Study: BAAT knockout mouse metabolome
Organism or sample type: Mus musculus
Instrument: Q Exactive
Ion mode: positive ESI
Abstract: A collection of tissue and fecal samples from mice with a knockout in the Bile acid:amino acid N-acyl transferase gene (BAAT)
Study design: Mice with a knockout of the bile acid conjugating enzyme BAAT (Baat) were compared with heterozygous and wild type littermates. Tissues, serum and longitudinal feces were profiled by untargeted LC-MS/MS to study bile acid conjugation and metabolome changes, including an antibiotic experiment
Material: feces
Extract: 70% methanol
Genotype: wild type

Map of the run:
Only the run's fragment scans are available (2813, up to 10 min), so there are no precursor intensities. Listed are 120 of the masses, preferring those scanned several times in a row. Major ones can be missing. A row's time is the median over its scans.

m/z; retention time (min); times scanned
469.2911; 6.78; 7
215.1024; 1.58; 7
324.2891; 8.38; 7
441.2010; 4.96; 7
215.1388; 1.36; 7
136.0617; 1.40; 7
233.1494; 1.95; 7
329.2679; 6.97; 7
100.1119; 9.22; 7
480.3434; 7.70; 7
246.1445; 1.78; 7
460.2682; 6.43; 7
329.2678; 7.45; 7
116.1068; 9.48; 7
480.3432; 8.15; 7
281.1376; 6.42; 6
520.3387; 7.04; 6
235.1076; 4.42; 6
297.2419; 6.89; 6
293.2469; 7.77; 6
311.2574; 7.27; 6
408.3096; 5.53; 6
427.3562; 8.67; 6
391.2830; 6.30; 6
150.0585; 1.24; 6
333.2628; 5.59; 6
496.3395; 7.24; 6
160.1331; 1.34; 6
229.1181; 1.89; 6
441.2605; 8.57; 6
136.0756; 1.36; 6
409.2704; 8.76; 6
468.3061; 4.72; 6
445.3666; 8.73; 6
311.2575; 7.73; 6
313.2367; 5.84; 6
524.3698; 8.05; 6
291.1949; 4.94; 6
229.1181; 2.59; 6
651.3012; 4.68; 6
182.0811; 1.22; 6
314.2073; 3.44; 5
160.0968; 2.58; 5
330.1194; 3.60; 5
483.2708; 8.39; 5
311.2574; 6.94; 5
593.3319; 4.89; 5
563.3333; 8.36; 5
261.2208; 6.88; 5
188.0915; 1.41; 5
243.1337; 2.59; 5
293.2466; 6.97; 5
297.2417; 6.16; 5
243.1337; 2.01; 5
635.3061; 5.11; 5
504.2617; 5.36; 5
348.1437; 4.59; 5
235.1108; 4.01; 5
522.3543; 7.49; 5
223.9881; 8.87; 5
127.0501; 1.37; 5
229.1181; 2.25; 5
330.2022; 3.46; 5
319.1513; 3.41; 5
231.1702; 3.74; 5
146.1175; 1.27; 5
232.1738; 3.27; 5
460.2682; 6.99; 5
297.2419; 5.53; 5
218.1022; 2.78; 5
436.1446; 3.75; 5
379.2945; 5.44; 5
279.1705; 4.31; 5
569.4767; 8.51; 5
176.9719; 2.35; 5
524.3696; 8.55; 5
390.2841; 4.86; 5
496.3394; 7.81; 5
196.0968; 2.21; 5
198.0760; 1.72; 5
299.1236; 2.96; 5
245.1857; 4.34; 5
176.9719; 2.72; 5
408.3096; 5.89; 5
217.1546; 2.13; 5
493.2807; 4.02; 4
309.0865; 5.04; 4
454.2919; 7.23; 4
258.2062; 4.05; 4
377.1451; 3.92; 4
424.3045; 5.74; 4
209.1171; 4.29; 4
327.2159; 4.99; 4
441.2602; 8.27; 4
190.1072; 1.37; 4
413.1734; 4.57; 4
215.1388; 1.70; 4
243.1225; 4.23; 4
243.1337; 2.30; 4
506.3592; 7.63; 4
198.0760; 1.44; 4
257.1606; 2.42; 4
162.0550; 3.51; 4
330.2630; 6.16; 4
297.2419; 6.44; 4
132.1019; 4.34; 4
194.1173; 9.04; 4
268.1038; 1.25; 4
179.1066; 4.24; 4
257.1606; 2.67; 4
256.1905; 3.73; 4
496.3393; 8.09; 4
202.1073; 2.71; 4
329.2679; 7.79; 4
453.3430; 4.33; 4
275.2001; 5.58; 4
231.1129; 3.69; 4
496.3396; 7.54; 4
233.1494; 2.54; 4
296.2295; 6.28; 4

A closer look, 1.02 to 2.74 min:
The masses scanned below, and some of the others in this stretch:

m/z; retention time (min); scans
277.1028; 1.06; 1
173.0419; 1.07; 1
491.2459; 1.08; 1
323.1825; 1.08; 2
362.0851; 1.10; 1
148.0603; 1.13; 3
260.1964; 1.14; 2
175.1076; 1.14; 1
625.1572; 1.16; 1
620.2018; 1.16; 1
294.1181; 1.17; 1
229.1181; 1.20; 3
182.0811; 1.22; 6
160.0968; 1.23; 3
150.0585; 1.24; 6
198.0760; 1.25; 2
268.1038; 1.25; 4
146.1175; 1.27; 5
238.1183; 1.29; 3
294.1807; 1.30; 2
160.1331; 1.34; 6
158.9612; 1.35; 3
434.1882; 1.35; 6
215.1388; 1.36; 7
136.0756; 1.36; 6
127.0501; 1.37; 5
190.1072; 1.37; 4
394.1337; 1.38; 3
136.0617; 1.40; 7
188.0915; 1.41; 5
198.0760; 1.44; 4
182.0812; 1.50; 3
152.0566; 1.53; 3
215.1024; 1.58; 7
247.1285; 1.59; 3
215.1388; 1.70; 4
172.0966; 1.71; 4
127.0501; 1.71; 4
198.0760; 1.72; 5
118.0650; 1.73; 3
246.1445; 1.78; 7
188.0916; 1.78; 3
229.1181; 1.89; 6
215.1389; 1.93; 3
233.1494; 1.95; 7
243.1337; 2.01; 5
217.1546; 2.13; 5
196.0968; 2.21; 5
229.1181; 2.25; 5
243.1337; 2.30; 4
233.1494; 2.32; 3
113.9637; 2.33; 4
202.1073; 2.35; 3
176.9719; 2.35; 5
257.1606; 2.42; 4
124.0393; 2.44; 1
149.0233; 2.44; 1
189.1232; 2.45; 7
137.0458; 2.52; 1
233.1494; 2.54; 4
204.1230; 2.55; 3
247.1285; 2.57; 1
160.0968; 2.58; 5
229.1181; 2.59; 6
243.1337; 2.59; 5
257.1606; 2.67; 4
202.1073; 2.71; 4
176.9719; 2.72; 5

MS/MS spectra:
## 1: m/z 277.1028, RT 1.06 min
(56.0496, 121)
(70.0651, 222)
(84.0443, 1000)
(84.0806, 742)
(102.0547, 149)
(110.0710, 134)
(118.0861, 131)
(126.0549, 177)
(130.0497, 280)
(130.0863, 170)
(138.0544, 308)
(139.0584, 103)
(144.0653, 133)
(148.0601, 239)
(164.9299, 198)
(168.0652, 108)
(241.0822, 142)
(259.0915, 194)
Likely .gamma.-Glutamyl-L-glutamic Acid, NC(CCC(=O)NC(CCC(=O)O)C(=O)O)C(=O)O (C10H16N2O7, [M+H]+). Estimated probability 0.73. Likely class: Carboxylic acids and derivatives.
Annotated peaks:
- 259.0915 = C10H15N2O6+ (loss of H2O)
- 241.0822 = C10H13N2O5+ (loss of 2 H2O)
- 168.0652 = C8H10NO3+
- 148.0601 = C5H10NO4+ (piece *NC(CCC(=O)O)C(=O)O)
- 144.0653 = C6H10NO3+
- 138.0544 = C7H8NO2+
- 130.0863 = C6H12NO2+
- 130.0497 = C5H8NO3+ (piece *C(=O)CCC(N)C(=O)O)
- 126.0549 = C6H8NO2+
- 118.0861 = C5H12NO2+
- 102.0547 = C4H8NO2+ (piece *CCC(N)C(=O)O)
- 84.0806 = C5H10N+
- 84.0443 = C4H6NO+
- 70.0651 = C4H8N+
- 56.0496 = C3H6N+
Structure candidates for C10H16N2O7 [M+H]+, most likely first:
- .gamma.-Glutamyl-L-glutamic Acid, NC(CCC(=O)NC(CCC(=O)O)C(=O)O)C(=O)O: 0.73
- Glu-glu, NC(CCC(=O)O)C(=O)NC(CCC(=O)O)C(=O)O: 0.12
- something else: 0.15

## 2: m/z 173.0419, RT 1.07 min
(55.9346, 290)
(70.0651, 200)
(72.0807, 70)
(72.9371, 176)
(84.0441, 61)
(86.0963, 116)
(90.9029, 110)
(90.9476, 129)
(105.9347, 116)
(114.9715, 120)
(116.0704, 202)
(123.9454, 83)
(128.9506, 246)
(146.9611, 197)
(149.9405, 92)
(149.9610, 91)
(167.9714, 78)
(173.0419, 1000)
Formula: undetermined. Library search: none.

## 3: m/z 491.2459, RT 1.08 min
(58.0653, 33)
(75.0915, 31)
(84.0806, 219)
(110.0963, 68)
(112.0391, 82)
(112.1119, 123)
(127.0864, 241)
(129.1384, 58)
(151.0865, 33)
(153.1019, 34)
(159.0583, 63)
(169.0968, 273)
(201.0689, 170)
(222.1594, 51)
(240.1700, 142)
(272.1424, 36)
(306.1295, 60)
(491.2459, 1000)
By mass alone: 153.1019 C8H13N2O+, 151.0865 C8H11N2O+, 129.1384 C7H17N2+, 127.0864 C6H11N2O+, 112.1119 C7H14N+, 112.0391 C5H6NO2+, 110.0963 C7H12N+, 84.0806 C5H10N+, 75.0915 C3H11N2+, 58.0653 C3H8N+. Possible markers: 84.0806 (lysine or pipecolate immonium). Formula: undetermined. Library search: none.

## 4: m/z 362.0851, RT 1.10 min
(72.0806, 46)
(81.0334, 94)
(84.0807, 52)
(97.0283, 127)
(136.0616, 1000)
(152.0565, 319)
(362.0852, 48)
C11H17N5O7P+; most likely C11H16N5O7P as [M+H]+. No structure assigned. Estimated probability 0.93.
Annotated peaks:
- 362.0852 = precursor
- 152.0565 = C5H6N5O+
- 136.0616 = C5H6N5+
- 97.0283 = C5H5O2+
- 84.0807 = C5H10N+
- 81.0334 = C5H5O+
- 72.0806 = C4H10N+

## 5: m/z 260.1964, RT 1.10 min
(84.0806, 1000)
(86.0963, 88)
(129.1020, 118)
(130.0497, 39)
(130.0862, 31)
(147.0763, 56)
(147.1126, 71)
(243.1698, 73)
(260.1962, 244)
[M+H]+ of C12H25N3O3; a weak lead is H-Lys-Leu-OH, CC(C)CC(NC(=O)C(N)CCCCN)C(=O)O or something close to it. Estimated probability 0.57. Likely class: Carboxylic acids and derivatives.
Annotated peaks:
- 260.1962 = precursor
- 243.1698 = C12H23N2O3+ (loss of NH3)
- 147.1126 = C6H15N2O2+
- 147.0763 = C5H11N2O3+
- 129.1020 = C6H13N2O+
- 86.0963 = C5H12N+
- 84.0806 = C5H10N+

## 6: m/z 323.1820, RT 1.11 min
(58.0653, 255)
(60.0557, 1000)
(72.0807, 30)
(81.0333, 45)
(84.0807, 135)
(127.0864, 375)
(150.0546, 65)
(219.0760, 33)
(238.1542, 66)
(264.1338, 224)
Ion formula probably C14H23N6O3+. Estimated probability 0.58.
Annotated peaks:
- 264.1338 = C13H18N3O3+ (loss of CH5N3)
- 238.1542 = C12H20N3O2+ (loss of C2H3N3O)
- 150.0546 = C8H8NO2+
- 127.0864 = C6H11N2O+
- 84.0807 = C5H10N+
- 81.0333 = C5H5O+
- 58.0653 = C3H8N+

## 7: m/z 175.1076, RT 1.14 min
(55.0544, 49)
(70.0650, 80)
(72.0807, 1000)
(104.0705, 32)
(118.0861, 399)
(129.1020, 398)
[M+H]+ of C7H14N2O3; a weak lead is Gly-Val, CC(C)C(NC(=O)CN)C(=O)O or something close to it. Estimated probability 0.56. Likely class: Carboxylic acids and derivatives.
Annotated peaks:
- 129.1020 = C6H13N2O+ (loss of CH2O2)
- 118.0861 = C5H12NO2+ (loss of C2H3NO)
- 72.0807 = C4H10N+
- 70.0650 = C4H8N+
- 55.0544 = C4H7+

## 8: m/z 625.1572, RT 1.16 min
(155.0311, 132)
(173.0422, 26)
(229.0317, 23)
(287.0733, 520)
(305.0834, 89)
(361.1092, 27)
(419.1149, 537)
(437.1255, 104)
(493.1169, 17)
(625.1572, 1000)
C22H34NaO19+; most likely C22H34O19 as [M+Na]+. No structure assigned. Estimated probability 0.81. Likely class: Organooxygen compounds.
Annotated peaks:
- 625.1572 = precursor
- 437.1255 = C15H26NaO13+
- 419.1149 = C15H24NaO12+
- 361.1092 = C13H22NaO10+
- 305.0834 = C10H18NaO9+
- 287.0733 = C10H16NaO8+
- 229.0317 = C7H10NaO7+
- 173.0422 = C5H10NaO5+
- 155.0311 = C5H8NaO4+
Structure candidates for C22H34O19 [M+Na]+, most likely first:
- Ribocitrin, O=C(O)CCC(CC(=O)O)(OC1OC(CO)C(OC2OC(CO)C(O)C2OC2OC(CO)C(O)C2O)C1O)C(=O)O: 0.46
- O=C(O)CCC(CC(=O)O)(OC1OC(CO)C(OC2OC(CO)C(O)C2O)C1OC1OC(CO)C(O)C1O)C(=O)O: 0.18
- something else: 0.36

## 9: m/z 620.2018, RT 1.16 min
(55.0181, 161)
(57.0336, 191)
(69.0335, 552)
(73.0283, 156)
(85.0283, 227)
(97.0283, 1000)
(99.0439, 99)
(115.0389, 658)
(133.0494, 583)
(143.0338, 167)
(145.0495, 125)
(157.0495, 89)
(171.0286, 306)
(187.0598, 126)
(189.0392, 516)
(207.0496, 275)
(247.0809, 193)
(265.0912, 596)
Elutes with scan 8, and together they fit one molecule, C22H34O19, as [M+Na]+ there and [M+NH4]+ here. That would make the ion C22H38NO19+.
Annotated peaks:
- 265.0912 = C10H17O8+
- 247.0809 = C10H15O7+
- 207.0496 = C7H11O7+
- 189.0392 = C7H9O6+
- 187.0598 = C8H11O5+
- 171.0286 = C7H7O5+
- 157.0495 = C7H9O4+
- 145.0495 = C6H9O4+
- 143.0338 = C6H7O4+
- 133.0494 = C5H9O4+
- 115.0389 = C5H7O3+
- 99.0439 = C5H7O2+
- 97.0283 = C5H5O2+
- 85.0283 = C4H5O2+
- 73.0283 = C3H5O2+
- 69.0335 = C4H5O+
- 57.0336 = C3H5O+
- 55.0181 = C3H3O+
Structure candidates for C22H34O19 [M+NH4]+, most likely first:
- Ribocitrin, O=C(O)CCC(CC(=O)O)(OC1OC(CO)C(OC2OC(CO)C(O)C2OC2OC(CO)C(O)C2O)C1O)C(=O)O: 0.43
- O=C(O)CCC(CC(=O)O)(OC1OC(CO)C(OC2OC(CO)C(O)C2O)C1OC1OC(CO)C(O)C1O)C(=O)O: 0.11
- something else: 0.46

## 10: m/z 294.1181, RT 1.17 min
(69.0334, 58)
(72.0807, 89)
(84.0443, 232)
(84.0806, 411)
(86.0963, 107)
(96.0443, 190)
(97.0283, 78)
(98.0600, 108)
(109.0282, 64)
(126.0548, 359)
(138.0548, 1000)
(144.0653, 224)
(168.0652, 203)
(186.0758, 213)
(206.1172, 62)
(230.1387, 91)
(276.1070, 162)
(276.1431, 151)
[M+H]+ of C11H19NO8; probably N-Acetylmuramic Acid, CC(=O)NC1C(O)OC(CO)C(O)C1OC(C)C(=O)O or a near isomer. Estimated probability 0.86. Likely class: Organooxygen compounds.
Annotated peaks:
- 276.1070 = C11H18NO7+ (loss of H2O)
- 186.0758 = C8H12NO4+
- 168.0652 = C8H10NO3+
- 144.0653 = C6H10NO3+
- 138.0548 = C7H8NO2+
- 126.0548 = C6H8NO2+
- 109.0282 = C6H5O2+
- 98.0600 = C5H8NO+
- 97.0283 = C5H5O2+
- 96.0443 = C5H6NO+
- 86.0963 = C5H12N+
- 84.0806 = C5H10N+
- 84.0443 = C4H6NO+
- 72.0807 = C4H10N+
- 69.0334 = C4H5O+
Structure candidates for C11H19NO8 [M+H]+, most likely first:
- N-Acetylmuramic Acid, CC(=O)NC1C(O)OC(CO)C(O)C1OC(C)C(=O)O: 0.61
- something else: 0.39

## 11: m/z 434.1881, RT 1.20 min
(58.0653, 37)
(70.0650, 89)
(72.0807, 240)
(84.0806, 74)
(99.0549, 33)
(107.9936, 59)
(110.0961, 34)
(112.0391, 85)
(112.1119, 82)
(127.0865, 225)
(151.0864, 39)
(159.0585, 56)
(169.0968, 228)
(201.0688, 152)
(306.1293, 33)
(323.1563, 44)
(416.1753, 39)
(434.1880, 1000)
C17H32N5O4S2+; most likely C17H31N5O4S2 as [M+H]+. No structure assigned. Estimated probability 0.85. Likely class: Carboxylic acids and derivatives.
Annotated peaks:
- 434.1880 = precursor
- 323.1563 = C12H27N4O2S2+
- 306.1293 = C12H24N3O2S2+
- 169.0968 = C8H13N2O2+
- 159.0585 = C6H11N2OS+
- 151.0864 = C8H11N2O+
- 127.0865 = C6H11N2O+
- 112.1119 = C7H14N+
- 112.0391 = C5H6NO2+
- 110.0961 = C7H12N+
- 107.9936 = C2H6NS2+
- 99.0549 = C4H7N2O+
- 84.0806 = C5H10N+
- 72.0807 = C4H10N+
- 70.0650 = C4H8N+
- 58.0653 = C3H8N+

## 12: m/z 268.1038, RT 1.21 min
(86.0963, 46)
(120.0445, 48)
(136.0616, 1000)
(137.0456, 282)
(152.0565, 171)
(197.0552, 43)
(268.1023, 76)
Tentatively Adenosine, Nc1ncnc2c1ncn2C1OC(CO)C(O)C1O (C10H13N5O4, [M+H]+). Estimated probability 0.67. Likely class: Purine nucleosides.
Annotated peaks:
- 268.1023 = precursor
- 197.0552 = C8H9N2O4+ (loss of C2H5N3)
- 152.0565 = C5H6N5O+
- 137.0456 = C5H5N4O+
- 136.0616 = C5H6N5+
- 120.0445 = C7H6NO+
Structure candidates for C10H13N5O4 [M+H]+, most likely first:
- Adenosine, Nc1ncnc2c1ncn2C1OC(CO)C(O)C1O: 0.67
- something else: 0.33

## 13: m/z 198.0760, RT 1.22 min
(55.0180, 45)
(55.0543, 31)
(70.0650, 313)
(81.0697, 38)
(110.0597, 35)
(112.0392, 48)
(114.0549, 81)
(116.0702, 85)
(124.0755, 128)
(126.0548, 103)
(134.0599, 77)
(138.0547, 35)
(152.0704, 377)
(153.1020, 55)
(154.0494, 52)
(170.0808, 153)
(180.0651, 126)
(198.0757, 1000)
Ion formula C9H12NO4+; adduct and structure open. This scan alone may not settle the call. Estimated probability 0.95.
Annotated peaks:
- 198.0757 = precursor
- 180.0651 = C9H10NO3+ (loss of H2O)
- 170.0808 = C8H12NO3+ (loss of CO)
- 154.0494 = C7H8NO3+ (loss of C2H4O)
- 152.0704 = C8H10NO2+ (loss of CH2O2)
- 138.0547 = C7H8NO2+ (loss of C2H4O2)
- 134.0599 = C8H8NO+ (loss of CH2O2 + H2O)
- 126.0548 = C6H8NO2+ (loss of C3H4O2)
- 124.0755 = C7H10NO+ (loss of C2H2O3)
- 116.0702 = C5H10NO2+ (loss of C4H2O2)
- 114.0549 = C5H8NO2+ (loss of C4H4O2)
- 112.0392 = C5H6NO2+ (loss of C4H6O2)
- 110.0597 = C6H8NO+ (loss of C3H4O3)
- 81.0697 = C6H9+
- 70.0650 = C4H8N+
- 55.0543 = C4H7+
- 55.0180 = C3H3O+

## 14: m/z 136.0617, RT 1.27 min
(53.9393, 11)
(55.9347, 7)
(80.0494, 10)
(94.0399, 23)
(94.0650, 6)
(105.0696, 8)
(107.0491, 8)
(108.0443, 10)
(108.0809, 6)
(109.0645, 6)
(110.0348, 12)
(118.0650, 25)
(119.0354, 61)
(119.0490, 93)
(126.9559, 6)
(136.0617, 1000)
Ion formula C5H6N5+; adduct and structure open.

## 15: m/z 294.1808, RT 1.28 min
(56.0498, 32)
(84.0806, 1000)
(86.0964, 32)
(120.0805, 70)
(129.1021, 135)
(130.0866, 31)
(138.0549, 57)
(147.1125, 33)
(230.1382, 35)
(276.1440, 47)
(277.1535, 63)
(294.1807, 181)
[M+H]+ of C15H23N3O3; a weak lead is Lysylphenylalanine, NCCCCC(N)C(=O)NC(Cc1ccccc1)C(=O)O or something close to it. Estimated probability 0.56. Likely class: Carboxylic acids and derivatives.
Annotated peaks:
- 294.1807 = precursor
- 277.1535 = C15H21N2O3+ (loss of NH3)
- 138.0549 = C7H8NO2+
- 129.1021 = C6H13N2O+
- 120.0805 = C8H10N+
- 84.0806 = C5H10N+

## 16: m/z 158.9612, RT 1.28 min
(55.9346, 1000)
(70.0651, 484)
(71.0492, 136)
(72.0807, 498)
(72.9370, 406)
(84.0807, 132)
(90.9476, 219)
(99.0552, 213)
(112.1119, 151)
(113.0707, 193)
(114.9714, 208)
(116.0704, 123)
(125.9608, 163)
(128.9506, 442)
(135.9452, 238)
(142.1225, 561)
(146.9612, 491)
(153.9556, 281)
Reads as iron adduct ion (FeC3H5NO3+). Estimated probability 0.97.

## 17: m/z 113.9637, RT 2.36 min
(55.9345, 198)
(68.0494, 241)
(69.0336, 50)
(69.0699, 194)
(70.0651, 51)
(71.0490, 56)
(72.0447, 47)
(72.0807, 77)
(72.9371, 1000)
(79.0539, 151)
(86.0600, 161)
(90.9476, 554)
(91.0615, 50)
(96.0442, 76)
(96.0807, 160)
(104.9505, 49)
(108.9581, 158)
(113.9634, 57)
Reads as iron adduct ion (FeC2H4NO+). Estimated probability 0.97.

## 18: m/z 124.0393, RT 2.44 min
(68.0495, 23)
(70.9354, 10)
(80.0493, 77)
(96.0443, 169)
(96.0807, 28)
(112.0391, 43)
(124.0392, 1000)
C6H6NO2+; most likely C6H5NO2 as [M+H]+. No structure assigned. Estimated probability 0.80.
Annotated peaks:
- 124.0392 = precursor
- 96.0443 = C5H6NO+ (loss of CO)
- 80.0493 = C5H6N+ (loss of CO2)
- 68.0495 = C4H6N+ (loss of C2O2)

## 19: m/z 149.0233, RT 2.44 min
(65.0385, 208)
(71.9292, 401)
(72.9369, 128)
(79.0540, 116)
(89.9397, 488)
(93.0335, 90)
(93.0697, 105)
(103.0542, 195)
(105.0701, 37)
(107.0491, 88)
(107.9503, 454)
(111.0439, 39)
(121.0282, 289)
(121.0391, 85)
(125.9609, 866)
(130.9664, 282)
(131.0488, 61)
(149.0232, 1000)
Ion formula C8H5O3+; adduct and structure open. May be an in-source fragment. Some main peaks are unassigned, so the spectrum may be mixed.

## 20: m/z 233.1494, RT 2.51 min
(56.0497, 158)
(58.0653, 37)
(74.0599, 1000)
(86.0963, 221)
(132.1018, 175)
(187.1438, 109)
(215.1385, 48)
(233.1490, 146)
C10H21N2O4+; most likely C10H20N2O4 as [M+H]+. No structure assigned. Estimated probability 0.99. Likely class: Carboxylic acids and derivatives.
Annotated peaks:
- 233.1490 = precursor
- 215.1385 = C10H19N2O3+ (loss of H2O)
- 187.1438 = C9H19N2O2+ (loss of CH2O2)
- 132.1018 = C6H14NO2+
- 86.0963 = C5H12N+
- 74.0599 = C3H8NO+
- 56.0497 = C3H6N+

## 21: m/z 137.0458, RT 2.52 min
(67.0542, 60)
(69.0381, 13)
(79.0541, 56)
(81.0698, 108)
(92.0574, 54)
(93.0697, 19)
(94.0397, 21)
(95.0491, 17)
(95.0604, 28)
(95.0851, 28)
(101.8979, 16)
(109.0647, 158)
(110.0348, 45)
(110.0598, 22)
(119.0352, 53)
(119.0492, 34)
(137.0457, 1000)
Ion formula C5H5N4O+; adduct and structure open.

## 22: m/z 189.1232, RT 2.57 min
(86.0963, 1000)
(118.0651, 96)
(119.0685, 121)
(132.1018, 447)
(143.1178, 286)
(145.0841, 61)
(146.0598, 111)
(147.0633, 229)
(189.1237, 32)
[M+H]+ of C8H16N2O3; a weak lead is Gly-Ile, CCC(C)C(NC(=O)CN)C(=O)O or something close to it. Estimated probability 0.58. Likely class: Carboxylic acids and derivatives.
Annotated peaks:
- 189.1237 = precursor
- 143.1178 = C7H15N2O+ (loss of CH2O2)
- 132.1018 = C6H14NO2+ (loss of C2H3NO)
- 118.0651 = C8H8N+
- 86.0963 = C5H12N+

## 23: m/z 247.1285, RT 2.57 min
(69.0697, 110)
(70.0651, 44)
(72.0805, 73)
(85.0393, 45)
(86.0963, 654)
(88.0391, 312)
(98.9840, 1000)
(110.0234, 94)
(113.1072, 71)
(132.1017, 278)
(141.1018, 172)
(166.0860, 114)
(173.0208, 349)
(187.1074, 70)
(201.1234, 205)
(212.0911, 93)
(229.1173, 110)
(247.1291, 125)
[M+H]+ of C10H18N2O5; a weak lead is aspartylleucine, CC(C)CC(NC(=O)C(N)CC(=O)O)C(=O)O or something close to it. Estimated probability 0.60. Likely class: Carboxylic acids and derivatives.
Annotated peaks:
- 247.1291 = precursor
- 229.1173 = C10H17N2O4+ (loss of H2O)
- 212.0911 = C10H14NO4+ (loss of H2O + NH3)
- 201.1234 = C9H17N2O3+ (loss of CH2O2)
- 187.1074 = C8H15N2O3+ (loss of C2H4O2)
- 166.0860 = C9H12NO2+
- 141.1018 = C7H13N2O+
- 132.1017 = C6H14NO2+
- 113.1072 = C6H13N2+
- 110.0234 = C5H4NO2+
- 88.0391 = C3H6NO2+
- 86.0963 = C5H12N+
- 85.0393 = C3H5N2O+
- 72.0805 = C4H10N+
- 70.0651 = C4H8N+
- 69.0697 = C5H9+

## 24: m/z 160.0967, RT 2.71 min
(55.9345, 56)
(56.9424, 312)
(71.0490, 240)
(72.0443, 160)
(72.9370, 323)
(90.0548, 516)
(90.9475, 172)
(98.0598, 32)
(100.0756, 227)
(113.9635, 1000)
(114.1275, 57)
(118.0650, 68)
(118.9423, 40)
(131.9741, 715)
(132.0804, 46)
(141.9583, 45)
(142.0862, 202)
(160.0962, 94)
C7H14NO3+; most likely C7H13NO3 as [M+H]+. No structure assigned. Some main peaks are unassigned, so the spectrum may be mixed.

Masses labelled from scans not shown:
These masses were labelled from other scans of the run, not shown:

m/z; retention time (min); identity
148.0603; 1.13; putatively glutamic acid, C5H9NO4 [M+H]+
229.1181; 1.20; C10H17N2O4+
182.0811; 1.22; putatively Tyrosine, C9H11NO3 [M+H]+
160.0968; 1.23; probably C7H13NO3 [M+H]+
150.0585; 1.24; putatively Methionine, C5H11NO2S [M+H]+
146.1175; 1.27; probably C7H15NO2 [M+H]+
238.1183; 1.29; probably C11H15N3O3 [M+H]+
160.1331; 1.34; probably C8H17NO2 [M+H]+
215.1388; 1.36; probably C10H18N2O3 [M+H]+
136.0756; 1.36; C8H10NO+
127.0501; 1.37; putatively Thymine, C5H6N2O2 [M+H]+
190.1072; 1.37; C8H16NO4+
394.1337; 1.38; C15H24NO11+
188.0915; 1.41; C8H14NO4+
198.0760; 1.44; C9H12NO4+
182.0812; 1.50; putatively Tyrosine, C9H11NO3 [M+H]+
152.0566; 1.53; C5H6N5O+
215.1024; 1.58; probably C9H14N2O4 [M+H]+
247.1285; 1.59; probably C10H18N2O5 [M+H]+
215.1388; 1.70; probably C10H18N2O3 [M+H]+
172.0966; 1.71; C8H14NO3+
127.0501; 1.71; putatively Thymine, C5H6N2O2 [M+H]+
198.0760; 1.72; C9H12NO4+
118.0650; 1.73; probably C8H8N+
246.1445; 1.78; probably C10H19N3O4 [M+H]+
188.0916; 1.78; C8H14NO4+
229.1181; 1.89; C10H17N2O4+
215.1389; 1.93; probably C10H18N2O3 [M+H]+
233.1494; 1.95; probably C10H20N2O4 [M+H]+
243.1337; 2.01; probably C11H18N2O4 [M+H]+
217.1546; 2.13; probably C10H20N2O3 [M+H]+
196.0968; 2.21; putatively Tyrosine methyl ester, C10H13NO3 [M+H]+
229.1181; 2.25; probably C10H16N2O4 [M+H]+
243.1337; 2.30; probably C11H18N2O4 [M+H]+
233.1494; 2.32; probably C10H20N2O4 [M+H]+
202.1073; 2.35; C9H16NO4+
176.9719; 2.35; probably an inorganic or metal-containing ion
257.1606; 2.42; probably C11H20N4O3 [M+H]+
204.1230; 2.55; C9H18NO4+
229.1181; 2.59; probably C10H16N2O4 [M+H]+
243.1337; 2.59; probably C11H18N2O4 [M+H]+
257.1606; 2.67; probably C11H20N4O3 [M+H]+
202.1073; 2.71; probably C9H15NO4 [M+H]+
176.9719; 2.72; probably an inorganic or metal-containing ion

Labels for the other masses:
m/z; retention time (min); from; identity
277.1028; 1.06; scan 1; likely .gamma.-Glutamyl-L-glutamic Acid, C10H16N2O7 [M+H]+
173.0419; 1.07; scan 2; unlabelled
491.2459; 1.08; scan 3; unlabelled
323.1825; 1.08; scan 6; tentatively C14H23N6O3+
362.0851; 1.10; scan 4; probably C11H16N5O7P [M+H]+
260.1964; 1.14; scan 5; tentatively H-Lys-Leu-OH or an isomer, C12H25N3O3 [M+H]+
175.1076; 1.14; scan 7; tentatively Gly-Val or an isomer, C7H14N2O3 [M+H]+
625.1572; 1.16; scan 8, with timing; probably [M+Na]+ of the molecule that gives 620.2018 (C22H34O19)
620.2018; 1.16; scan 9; probably C22H34O19 [M+NH4]+
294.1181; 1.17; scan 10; likely N-Acetylmuramic Acid or an isomer, C11H19NO8 [M+H]+
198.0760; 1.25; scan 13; probably C9H12NO4+
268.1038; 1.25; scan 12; tentatively Adenosine, C10H13N5O4 [M+H]+
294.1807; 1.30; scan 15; tentatively Lysylphenylalanine or an isomer, C15H23N3O3 [M+H]+
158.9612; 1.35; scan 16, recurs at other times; probably an iron adduct ion (perhaps background, or a peak's tail)
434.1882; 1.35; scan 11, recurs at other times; probably C17H31N5O4S2 [M+H]+ (perhaps background, or a peak's tail)
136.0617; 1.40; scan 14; probably C5H6N5+
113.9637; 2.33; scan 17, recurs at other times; probably an iron adduct ion (perhaps background, or a peak's tail)
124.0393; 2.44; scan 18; probably C6H5NO2 [M+H]+
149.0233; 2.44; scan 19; probably C8H5O3+ (the spectrum may be mixed)
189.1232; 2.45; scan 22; tentatively Gly-Ile or an isomer, C8H16N2O3 [M+H]+
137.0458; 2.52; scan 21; probably C5H5N4O+
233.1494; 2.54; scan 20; probably C10H20N2O4 [M+H]+
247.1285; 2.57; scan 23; tentatively aspartylleucine or an isomer, C10H18N2O5 [M+H]+
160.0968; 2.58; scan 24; probably C7H13NO3 [M+H]+ (the spectrum may be mixed)

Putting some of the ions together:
- At 1.16 min, 2 masses probably come from one molecule, C22H34O19: 620.2018 [M+NH4]+ and 625.1572 [M+Na]+.